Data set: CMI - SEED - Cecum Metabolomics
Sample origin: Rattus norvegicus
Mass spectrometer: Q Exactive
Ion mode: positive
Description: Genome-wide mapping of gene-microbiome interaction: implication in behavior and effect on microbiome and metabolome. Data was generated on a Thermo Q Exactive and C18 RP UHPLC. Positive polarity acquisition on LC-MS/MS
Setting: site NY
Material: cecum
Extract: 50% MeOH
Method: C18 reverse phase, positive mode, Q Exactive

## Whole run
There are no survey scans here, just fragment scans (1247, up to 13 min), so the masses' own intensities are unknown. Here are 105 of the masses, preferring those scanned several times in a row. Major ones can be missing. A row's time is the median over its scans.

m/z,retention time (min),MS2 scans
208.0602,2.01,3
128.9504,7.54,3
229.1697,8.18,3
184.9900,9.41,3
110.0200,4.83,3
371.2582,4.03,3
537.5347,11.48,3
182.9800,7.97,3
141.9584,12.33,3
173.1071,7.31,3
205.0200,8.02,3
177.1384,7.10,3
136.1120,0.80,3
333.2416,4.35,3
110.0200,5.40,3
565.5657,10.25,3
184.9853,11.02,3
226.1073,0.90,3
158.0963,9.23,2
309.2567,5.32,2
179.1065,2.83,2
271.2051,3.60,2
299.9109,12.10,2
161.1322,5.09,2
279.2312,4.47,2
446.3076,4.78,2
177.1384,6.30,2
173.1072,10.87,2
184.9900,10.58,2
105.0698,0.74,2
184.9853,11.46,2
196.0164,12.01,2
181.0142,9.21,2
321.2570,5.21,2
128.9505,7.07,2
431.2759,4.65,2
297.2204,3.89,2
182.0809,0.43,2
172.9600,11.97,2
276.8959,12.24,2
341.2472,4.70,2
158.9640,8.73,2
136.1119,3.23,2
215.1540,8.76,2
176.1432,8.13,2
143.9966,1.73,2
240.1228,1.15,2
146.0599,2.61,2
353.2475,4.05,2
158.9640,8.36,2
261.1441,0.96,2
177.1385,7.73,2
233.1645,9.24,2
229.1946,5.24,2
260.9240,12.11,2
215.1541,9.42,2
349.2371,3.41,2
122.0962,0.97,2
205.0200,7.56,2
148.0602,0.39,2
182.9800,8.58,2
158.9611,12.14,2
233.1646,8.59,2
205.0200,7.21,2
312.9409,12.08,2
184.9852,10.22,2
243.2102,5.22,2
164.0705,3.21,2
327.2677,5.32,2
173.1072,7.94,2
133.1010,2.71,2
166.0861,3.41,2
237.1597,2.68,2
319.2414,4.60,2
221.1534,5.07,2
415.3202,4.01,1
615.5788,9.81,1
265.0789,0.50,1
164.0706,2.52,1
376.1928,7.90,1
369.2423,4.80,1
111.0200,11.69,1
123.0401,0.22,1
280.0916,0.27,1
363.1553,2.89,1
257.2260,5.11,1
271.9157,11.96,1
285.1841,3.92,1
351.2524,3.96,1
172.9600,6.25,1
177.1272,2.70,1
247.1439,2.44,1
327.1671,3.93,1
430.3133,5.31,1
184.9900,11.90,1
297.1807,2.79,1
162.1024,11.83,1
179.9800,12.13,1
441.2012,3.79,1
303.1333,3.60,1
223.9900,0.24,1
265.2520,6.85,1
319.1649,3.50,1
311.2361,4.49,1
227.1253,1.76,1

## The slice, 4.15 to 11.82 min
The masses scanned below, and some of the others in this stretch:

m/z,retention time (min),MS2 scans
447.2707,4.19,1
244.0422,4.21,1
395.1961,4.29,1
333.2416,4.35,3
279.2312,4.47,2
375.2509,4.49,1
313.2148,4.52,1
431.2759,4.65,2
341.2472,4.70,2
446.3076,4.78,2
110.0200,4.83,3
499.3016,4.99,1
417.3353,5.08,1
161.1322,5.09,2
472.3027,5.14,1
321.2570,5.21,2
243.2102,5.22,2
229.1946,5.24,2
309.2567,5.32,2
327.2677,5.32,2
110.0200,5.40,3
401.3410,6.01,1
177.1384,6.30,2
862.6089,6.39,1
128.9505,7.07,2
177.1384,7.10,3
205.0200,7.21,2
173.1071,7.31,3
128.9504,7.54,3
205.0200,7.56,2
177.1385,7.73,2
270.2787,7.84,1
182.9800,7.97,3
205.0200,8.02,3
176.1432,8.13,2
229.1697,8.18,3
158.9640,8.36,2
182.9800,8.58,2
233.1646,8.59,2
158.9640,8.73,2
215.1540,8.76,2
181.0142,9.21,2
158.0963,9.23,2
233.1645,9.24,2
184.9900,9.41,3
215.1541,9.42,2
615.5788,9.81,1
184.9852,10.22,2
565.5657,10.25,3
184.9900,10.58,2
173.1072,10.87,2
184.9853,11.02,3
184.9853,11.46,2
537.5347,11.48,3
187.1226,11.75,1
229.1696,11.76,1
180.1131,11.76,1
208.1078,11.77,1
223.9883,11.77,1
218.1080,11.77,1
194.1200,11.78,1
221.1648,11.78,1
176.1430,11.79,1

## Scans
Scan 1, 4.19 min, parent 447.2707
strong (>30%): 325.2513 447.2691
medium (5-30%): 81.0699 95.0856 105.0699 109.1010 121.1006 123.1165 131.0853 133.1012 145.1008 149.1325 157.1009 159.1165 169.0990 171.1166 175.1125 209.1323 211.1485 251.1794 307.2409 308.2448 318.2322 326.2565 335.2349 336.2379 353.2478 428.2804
Ion formula probably C24H40NaO6+. Confidence 0.84. Likely class: Steroids and steroid derivatives.
Peak formulas, by exact mass: 447.2691: precursor; 353.2478: C24H33O2+; 325.2513: C23H33O+; 307.2409: C23H31+; 211.1485: C16H19+; 209.1323: C16H17+; 175.1125: C12H15O+; 171.1166: C13H15+; 159.1165: C12H15+; 157.1009: C12H13+; 149.1325: C11H17+; 145.1008: C11H13+; 133.1012: C10H13+; 131.0853: C10H11+; 123.1165: C9H15+; 121.1006: C9H13+; 109.1010: C8H13+; 105.0699: C8H9+; 95.0856: C7H11+; 81.0699: C6H9+

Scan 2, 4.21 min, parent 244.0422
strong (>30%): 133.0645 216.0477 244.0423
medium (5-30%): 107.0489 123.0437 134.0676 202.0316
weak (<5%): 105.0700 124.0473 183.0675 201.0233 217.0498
Ion formula probably C13H10NO2S+. Confidence 0.78.
Peak formulas, by exact mass: 244.0423: precursor; 216.0477: C12H10NOS+ loss of CO; 202.0316: C11H8NOS+ loss of C2H2O; 123.0437: C7H7O2+; 107.0489: C7H7O+

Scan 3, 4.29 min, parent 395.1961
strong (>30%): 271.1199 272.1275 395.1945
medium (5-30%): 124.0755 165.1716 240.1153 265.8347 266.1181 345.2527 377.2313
Ion formula probably C23H27N2O4+. A better scan would help confirm this. Confidence 0.80.
Peak formulas, by exact mass: 395.1945: precursor; 272.1275: C16H18NO3+; 271.1199: C16H17NO3+•; 266.1181: C17H16NO2+; 124.0755: C7H10NO+

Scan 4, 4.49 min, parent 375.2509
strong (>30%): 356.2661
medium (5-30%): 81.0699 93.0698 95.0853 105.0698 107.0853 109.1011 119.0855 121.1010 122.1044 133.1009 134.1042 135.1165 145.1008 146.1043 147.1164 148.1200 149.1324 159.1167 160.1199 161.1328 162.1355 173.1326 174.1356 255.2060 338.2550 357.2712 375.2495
Small ions: 173.1326 C13H17+, 161.1328 C12H17+, 159.1167 C12H15+, 149.1324 C11H17+, 147.1164 C11H15+, 145.1008 C11H13+, 135.1165 C10H15+, 133.1009 C10H13+, 121.1010 C9H13+, 119.0855 C9H11+, 109.1011 C8H13+, 107.0853 C8H11+, 105.0698 C8H9+, 95.0853 C7H11+, 93.0698 C7H9+, 81.0699 C6H9+.

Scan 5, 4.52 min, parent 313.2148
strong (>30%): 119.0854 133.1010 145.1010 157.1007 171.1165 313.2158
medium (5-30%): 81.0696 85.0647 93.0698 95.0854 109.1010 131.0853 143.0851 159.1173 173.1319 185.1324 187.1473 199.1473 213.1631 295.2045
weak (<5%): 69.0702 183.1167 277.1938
Ion formula probably C21H29O2+. Confidence 0.81.
Peak formulas, by exact mass: 313.2158: precursor; 295.2045: C21H27O+ loss of H2O; 277.1938: C21H25+ loss of 2 H2O; 213.1631: C16H21+; 199.1473: C15H19+; 187.1473: C14H19+; 185.1324: C14H17+; 183.1167: C14H15+; 173.1319: C13H17+; 171.1165: C13H15+; 159.1173: C12H15+; 157.1007: C12H13+; 145.1010: C11H13+; 143.0851: C11H11+; 133.1010: C10H13+; 131.0853: C10H11+; 119.0854: C9H11+; 109.1010: C8H13+; 95.0854: C7H11+; 93.0698: C7H9+; 85.0647: C5H9O+; 81.0696: C6H9+; 69.0702: C5H9+

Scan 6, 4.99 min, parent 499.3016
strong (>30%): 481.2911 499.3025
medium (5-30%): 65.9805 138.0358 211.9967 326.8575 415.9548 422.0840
Ion formula probably C28H44NaO6+.

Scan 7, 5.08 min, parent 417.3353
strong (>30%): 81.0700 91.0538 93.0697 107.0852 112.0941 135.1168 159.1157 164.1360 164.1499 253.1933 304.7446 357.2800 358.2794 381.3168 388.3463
C27H45O3+; most likely C27H44O3 as [M+H]+. No structure assigned.

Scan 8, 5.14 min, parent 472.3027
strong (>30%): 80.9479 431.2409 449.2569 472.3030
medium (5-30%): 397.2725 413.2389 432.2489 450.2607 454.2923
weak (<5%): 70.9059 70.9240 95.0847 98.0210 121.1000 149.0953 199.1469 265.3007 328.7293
Ion formula probably C26H43NNaO5+. Another ion of the same compound would help confirm this. Much of the strong signal is not assigned to this ion.

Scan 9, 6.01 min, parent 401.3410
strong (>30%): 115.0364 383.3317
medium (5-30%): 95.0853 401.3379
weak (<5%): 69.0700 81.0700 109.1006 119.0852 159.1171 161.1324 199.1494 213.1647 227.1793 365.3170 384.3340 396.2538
Ion formula probably C27H45O2+.

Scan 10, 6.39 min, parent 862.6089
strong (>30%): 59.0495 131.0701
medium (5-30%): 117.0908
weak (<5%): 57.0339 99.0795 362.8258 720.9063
Small ions: 131.0701 C6H11O3+, 117.0908 C6H13O2+, 59.0495 C3H7O+.

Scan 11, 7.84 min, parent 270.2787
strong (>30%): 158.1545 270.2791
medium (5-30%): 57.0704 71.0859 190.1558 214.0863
The ion is C17H36NO+. A better scan would help confirm this. Confidence 0.98.
Peak formulas, by exact mass: 270.2791: precursor; 158.1545: C9H20NO+; 71.0859: C5H11+; 57.0704: C4H9+
Possible structures for C17H35NO [M+H]+ (probability): 7-methyl-N-octyloctanamide, CCCCCCCCNC(=O)CCCCCC(C)C (22%); N-octylnonanamide, CCCCCCCCNC(=O)CCCCCCCC (8%); Capsi-amide, CC(=O)NCCCCCCCCCCCCC(C)C (5%); none of these (65%)

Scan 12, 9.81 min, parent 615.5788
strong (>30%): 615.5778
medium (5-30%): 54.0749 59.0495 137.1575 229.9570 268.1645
The ion is C38H76N2NaO2+. Another ion of the same compound would help confirm this.

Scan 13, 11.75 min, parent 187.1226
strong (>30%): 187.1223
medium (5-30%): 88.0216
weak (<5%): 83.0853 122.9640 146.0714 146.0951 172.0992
Ion formula probably C12H15N2+. A better scan would help confirm this.

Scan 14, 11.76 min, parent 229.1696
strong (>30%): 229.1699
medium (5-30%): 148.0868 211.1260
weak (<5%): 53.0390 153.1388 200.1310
Small ions: 153.1388 C9H17N2+, 53.0390 C4H5+.

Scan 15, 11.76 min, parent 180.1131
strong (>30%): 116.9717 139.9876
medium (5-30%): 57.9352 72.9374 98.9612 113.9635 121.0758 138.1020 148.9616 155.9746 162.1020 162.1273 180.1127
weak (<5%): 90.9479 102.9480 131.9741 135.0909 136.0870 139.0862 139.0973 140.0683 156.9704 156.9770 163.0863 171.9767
Ion formula probably C9H14N3O+. A better scan would help confirm this. Much of the strong signal is not assigned to this ion.

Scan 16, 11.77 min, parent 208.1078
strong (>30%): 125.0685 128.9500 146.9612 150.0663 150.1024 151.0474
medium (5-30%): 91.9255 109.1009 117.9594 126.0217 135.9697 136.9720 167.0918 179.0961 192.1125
Ion formula probably C10H14N3O2+. A better scan would help confirm this. Much of the strong signal is not assigned to this ion.

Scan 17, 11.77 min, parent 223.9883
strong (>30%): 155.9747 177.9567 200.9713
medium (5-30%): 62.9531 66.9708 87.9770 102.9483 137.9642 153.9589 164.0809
Likely inorganic or metal-containing ion. Confidence 0.80.

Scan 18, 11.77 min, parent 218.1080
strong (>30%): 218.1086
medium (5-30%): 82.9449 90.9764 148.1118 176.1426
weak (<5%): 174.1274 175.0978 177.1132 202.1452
No confident match or formula.

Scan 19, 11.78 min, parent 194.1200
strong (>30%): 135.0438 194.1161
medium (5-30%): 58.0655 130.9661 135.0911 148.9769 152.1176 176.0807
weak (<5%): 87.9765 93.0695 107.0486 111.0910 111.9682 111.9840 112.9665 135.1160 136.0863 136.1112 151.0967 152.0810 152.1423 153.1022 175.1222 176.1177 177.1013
Small ions: 58.0655 C3H8N+.

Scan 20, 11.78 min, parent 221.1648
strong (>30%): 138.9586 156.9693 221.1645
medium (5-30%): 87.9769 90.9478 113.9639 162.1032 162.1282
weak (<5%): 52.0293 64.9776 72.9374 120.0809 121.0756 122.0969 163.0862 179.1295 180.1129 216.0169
Likely inorganic or metal-containing ion. Confidence 0.80.

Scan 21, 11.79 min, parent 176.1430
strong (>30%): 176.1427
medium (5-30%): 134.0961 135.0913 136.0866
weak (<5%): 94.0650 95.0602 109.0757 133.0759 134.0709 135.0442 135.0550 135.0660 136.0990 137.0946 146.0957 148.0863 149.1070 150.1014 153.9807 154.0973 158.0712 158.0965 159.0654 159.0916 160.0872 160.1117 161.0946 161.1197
The ion is C12H18N+. A better scan would help confirm this.

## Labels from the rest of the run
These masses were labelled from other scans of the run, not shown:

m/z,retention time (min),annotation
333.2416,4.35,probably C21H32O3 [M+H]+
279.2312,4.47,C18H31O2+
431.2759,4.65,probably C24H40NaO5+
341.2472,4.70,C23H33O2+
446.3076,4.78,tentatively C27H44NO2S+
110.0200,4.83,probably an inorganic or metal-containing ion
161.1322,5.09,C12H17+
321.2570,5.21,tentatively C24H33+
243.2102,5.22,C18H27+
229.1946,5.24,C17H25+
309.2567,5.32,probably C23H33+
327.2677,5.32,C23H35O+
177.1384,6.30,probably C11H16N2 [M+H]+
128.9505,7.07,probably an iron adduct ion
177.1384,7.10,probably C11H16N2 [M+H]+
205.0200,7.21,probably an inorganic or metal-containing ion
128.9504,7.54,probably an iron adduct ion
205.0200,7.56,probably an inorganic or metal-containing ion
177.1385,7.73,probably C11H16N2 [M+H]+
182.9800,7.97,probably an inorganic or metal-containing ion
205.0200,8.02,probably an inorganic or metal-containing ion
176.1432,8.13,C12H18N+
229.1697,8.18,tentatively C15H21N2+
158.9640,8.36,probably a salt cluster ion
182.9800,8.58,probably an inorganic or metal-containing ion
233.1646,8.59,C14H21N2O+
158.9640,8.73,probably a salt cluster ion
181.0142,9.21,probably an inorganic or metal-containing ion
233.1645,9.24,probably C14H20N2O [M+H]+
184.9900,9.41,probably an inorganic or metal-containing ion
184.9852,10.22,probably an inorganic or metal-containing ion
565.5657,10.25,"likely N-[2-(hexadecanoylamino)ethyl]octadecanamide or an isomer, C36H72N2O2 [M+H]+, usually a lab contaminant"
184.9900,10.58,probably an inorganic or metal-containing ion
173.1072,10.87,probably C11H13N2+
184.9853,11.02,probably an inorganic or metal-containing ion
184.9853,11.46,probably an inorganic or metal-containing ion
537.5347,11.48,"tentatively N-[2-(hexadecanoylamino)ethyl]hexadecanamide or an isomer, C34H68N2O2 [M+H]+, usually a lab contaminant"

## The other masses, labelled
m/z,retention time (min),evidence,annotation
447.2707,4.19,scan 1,tentatively C24H40NaO6+
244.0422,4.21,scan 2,tentatively C13H10NO2S+
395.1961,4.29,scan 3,tentatively C23H27N2O4+
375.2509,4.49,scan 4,unknown
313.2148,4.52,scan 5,tentatively C21H29O2+
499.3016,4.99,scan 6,tentatively C28H44NaO6+
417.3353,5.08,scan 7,probably C27H44O3 [M+H]+
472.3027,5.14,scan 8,tentatively C26H43NNaO5+ (the spectrum may be mixed)
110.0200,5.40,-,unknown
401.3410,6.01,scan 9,tentatively C27H45O2+
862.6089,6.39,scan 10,unknown
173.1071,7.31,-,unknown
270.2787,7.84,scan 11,probably C17H36NO+
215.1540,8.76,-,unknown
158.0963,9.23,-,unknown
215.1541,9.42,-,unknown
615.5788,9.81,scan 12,probably C38H76N2NaO2+
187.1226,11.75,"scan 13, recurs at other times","tentatively C12H15N2+ (perhaps background, or a peak's tail)"
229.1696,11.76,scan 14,unknown
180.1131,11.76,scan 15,tentatively C9H14N3O+ (the spectrum may be mixed)
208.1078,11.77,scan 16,tentatively C10H14N3O2+ (the spectrum may be mixed)
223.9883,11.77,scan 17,probably an inorganic or metal-containing ion
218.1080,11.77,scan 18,unknown
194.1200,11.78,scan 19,unknown
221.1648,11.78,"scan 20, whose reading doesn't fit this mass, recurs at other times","unknown (perhaps background, or a peak's tail)"
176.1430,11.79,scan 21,probably C12H18N+